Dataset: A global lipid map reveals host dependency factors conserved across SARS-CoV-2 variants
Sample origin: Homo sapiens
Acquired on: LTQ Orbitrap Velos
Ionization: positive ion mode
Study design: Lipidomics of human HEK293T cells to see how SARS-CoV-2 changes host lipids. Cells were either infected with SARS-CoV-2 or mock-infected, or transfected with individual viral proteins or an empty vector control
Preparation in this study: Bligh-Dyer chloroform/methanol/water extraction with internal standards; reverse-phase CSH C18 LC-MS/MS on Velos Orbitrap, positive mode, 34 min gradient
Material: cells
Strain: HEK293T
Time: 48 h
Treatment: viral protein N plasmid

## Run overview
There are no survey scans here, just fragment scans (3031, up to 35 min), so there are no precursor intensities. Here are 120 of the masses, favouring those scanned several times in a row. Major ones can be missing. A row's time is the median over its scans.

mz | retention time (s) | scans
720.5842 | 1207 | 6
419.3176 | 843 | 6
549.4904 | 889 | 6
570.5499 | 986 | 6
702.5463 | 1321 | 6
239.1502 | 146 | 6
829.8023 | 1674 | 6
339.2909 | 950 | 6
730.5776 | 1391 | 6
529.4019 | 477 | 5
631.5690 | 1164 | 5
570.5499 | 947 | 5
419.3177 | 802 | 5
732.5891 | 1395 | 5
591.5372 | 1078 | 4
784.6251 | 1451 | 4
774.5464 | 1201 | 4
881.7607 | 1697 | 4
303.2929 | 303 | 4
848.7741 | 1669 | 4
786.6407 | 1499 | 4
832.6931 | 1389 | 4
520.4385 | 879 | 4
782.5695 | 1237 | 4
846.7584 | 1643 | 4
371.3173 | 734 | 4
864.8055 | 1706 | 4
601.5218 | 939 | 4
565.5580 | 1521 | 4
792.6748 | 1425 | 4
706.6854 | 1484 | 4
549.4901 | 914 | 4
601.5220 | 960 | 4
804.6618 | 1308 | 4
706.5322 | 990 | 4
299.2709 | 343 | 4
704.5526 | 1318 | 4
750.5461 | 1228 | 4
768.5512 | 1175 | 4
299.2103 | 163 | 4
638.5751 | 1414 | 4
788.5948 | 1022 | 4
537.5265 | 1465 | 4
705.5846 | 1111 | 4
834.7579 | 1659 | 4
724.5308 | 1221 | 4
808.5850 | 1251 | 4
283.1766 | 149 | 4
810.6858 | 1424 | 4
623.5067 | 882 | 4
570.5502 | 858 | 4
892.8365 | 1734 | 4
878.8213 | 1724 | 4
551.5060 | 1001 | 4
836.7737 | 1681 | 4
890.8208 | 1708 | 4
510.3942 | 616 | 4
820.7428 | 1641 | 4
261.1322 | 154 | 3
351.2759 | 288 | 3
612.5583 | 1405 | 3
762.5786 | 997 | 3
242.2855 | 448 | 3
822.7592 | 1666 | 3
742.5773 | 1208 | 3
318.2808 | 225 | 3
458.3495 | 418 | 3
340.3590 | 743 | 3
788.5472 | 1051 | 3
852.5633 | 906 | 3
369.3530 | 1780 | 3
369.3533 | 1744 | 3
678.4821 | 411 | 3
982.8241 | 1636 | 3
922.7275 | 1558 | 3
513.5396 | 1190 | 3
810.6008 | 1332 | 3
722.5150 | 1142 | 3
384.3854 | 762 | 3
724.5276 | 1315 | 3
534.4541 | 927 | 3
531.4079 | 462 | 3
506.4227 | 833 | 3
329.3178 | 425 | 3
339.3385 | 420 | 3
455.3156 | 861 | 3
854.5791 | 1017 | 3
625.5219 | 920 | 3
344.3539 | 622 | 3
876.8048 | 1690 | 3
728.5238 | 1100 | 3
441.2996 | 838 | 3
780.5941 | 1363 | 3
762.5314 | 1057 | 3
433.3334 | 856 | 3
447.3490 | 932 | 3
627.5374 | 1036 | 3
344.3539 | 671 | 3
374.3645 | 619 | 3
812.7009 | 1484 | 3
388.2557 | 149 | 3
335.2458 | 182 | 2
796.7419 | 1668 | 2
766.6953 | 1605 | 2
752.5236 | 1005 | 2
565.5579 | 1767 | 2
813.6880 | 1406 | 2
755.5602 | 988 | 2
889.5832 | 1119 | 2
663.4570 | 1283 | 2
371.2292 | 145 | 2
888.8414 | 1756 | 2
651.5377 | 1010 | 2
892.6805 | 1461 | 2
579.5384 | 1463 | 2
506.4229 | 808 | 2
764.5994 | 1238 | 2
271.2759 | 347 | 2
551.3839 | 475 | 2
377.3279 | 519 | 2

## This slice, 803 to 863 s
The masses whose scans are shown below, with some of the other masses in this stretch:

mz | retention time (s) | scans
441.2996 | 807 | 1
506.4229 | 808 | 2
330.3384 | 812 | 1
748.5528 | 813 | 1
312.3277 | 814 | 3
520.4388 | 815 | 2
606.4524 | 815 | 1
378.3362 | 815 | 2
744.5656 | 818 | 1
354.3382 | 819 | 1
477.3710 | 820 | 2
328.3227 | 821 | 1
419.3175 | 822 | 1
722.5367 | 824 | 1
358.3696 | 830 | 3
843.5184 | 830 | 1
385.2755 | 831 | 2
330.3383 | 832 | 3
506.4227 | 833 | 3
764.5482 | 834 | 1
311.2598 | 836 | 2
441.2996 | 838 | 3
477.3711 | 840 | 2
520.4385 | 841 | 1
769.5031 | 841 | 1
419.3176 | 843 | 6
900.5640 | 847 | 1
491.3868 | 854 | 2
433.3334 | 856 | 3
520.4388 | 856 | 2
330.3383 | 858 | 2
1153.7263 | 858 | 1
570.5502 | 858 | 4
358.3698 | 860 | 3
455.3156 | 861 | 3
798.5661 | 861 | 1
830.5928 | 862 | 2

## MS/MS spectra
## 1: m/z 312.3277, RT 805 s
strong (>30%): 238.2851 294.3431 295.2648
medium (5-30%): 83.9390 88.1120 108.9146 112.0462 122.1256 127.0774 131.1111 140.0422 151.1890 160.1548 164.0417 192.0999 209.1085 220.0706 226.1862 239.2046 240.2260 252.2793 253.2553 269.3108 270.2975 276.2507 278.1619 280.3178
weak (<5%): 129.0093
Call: Best ion formula, uncertain: C20H42NO+. This scan alone may not settle the call. Some main peaks are unassigned, so the spectrum may be mixed.

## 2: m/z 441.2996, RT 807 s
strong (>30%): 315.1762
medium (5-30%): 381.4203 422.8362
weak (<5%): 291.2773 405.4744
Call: Best ion formula, uncertain: C26H42NaO4+. Another ion of the same compound would help confirm this. Some main peaks are unassigned, so the spectrum may be mixed.

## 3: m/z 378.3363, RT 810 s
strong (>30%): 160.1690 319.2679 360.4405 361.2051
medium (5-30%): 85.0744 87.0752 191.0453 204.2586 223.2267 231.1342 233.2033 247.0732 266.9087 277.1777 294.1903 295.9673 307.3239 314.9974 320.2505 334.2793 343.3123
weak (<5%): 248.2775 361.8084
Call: The ion is C22H45NNaO2+. Another ion of the same compound would help confirm this. Some main peaks are unassigned, so the spectrum may be mixed.

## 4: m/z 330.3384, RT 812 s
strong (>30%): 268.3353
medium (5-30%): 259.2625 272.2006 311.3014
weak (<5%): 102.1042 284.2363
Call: Best ion formula, uncertain: C20H44NO2+.

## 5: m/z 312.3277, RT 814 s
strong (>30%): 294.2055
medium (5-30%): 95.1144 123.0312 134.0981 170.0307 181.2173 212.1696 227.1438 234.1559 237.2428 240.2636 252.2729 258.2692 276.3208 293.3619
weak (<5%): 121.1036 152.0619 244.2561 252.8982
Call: Best ion formula, uncertain: C20H42NO+. This scan alone may not settle the call. Some main peaks are unassigned, so the spectrum may be mixed.

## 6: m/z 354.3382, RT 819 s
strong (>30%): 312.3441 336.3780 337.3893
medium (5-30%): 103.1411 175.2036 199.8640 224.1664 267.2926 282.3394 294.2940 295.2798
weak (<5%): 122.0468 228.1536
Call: Best ion formula, uncertain: C22H44NO2+. Some main peaks are unassigned, so the spectrum may be mixed.

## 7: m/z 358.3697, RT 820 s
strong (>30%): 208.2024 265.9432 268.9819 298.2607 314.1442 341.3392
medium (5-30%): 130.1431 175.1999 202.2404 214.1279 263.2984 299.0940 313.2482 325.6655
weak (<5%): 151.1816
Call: Best ion formula, uncertain: C22H48NO2+. Some main peaks are unassigned, so the spectrum may be mixed.

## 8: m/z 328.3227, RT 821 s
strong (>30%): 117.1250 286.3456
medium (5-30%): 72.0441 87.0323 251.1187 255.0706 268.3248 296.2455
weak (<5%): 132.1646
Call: The ion is C20H42NO2+. Some main peaks are unassigned, so the spectrum may be mixed.

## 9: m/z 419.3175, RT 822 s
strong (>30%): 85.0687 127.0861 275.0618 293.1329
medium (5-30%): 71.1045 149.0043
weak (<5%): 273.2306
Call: The ion is C26H43O4+. This scan alone may not settle the call. Some main peaks are unassigned, so the spectrum may be mixed.

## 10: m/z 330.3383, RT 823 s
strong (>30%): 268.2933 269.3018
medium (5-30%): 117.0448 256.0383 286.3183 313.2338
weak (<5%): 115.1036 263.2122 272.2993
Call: Best ion formula, uncertain: C20H44NO2+. Some main peaks are unassigned, so the spectrum may be mixed.

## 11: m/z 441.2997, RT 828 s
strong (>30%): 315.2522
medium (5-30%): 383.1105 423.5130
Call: The ion is C26H42NaO4+. Another ion of the same compound would help confirm this.

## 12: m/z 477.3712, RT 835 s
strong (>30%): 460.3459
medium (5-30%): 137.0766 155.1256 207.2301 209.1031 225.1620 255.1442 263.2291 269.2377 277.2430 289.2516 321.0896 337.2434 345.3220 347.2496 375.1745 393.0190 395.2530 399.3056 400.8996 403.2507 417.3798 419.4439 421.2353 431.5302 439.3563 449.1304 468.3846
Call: Best ion formula, uncertain: C28H49N2O4+. Some main peaks are unassigned, so the spectrum may be mixed.

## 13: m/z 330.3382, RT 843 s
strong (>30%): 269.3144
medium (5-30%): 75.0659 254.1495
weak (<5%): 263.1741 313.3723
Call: The ion is C20H44NO2+. Some main peaks are unassigned, so the spectrum may be mixed.

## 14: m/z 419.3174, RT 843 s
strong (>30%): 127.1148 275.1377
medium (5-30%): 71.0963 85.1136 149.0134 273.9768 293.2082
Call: The ion is C26H43O4+. This scan alone may not settle the call. Some main peaks are unassigned, so the spectrum may be mixed.

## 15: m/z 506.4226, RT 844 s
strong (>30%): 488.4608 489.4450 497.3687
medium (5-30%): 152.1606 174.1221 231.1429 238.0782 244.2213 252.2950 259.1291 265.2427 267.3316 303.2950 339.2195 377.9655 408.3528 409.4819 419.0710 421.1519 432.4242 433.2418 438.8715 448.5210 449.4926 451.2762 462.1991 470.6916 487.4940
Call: Best ion formula, uncertain: C31H56NO4+. Some main peaks are unassigned, so the spectrum may be mixed.

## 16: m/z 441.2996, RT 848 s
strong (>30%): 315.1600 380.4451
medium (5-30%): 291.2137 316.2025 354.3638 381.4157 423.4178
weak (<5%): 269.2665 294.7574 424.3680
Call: The ion is C26H42NaO4+. Another ion of the same compound would help confirm this. Some main peaks are unassigned, so the spectrum may be mixed.

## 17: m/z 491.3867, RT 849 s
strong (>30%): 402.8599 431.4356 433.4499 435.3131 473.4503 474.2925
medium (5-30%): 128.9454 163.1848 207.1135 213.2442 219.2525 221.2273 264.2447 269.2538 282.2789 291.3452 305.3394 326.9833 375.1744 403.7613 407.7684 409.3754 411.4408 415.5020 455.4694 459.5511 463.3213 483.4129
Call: Best ion formula, uncertain: C29H51N2O4+. This scan alone may not settle the call. Some main peaks are unassigned, so the spectrum may be mixed.

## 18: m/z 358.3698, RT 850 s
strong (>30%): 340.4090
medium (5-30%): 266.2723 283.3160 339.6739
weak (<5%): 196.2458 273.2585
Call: Best ion formula, uncertain: C22H48NO2+. Some main peaks are unassigned, so the spectrum may be mixed.

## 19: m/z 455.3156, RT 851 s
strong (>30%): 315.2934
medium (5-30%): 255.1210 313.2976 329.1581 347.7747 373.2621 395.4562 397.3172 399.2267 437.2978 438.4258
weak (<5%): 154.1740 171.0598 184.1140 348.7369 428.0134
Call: Best ion formula, uncertain: C27H44NaO4+. Another ion of the same compound would help confirm this. Some main peaks are unassigned, so the spectrum may be mixed.

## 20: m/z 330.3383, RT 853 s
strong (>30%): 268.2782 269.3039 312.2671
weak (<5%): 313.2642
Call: Best ion formula, uncertain: C20H44NO2+. Some main peaks are unassigned, so the spectrum may be mixed.

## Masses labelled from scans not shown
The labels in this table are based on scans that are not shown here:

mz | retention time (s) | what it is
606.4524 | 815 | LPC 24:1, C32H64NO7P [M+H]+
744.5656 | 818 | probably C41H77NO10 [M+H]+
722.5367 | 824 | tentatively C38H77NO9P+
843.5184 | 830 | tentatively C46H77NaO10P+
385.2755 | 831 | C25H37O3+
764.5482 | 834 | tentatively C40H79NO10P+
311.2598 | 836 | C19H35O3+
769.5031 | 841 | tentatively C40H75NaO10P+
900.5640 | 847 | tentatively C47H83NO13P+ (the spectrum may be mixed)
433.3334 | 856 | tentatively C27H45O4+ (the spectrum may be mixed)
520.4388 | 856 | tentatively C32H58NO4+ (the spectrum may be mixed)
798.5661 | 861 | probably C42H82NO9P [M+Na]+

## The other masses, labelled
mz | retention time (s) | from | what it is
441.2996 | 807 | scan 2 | tentatively C26H42NaO4+ (the spectrum may be mixed)
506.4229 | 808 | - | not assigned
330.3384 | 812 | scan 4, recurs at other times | tentatively C20H44NO2+ (perhaps background, or a peak's tail)
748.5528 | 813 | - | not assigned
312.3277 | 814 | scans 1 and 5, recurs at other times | tentatively C20H42NO+ (the spectrum may be mixed) (perhaps background, or a peak's tail)
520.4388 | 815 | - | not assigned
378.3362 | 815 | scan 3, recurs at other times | probably C22H45NNaO2+ (the spectrum may be mixed) (perhaps background, or a peak's tail)
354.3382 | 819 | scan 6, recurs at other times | tentatively C22H44NO2+ (the spectrum may be mixed) (perhaps background, or a peak's tail)
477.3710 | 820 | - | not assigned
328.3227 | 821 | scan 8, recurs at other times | probably C20H42NO2+ (the spectrum may be mixed) (perhaps background, or a peak's tail)
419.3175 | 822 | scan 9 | probably C26H43O4+ (the spectrum may be mixed)
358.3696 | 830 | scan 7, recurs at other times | tentatively C22H48NO2+ (the spectrum may be mixed) (perhaps background, or a peak's tail)
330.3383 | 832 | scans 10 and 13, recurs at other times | tentatively C20H44NO2+ (the spectrum may be mixed) (perhaps background, or a peak's tail)
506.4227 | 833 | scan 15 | tentatively C31H56NO4+ (the spectrum may be mixed)
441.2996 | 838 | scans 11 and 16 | probably C26H42NaO4+
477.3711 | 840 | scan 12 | tentatively C28H49N2O4+ (the spectrum may be mixed)
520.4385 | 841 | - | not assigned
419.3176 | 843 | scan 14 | probably C26H43O4+ (the spectrum may be mixed)
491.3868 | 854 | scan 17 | tentatively C29H51N2O4+ (the spectrum may be mixed)
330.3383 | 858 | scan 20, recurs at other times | tentatively C20H44NO2+ (the spectrum may be mixed) (perhaps background, or a peak's tail)
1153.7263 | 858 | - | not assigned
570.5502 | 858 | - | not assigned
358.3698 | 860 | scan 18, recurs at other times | tentatively C22H48NO2+ (the spectrum may be mixed) (perhaps background, or a peak's tail)
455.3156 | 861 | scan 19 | tentatively C27H44NaO4+ (the spectrum may be mixed)
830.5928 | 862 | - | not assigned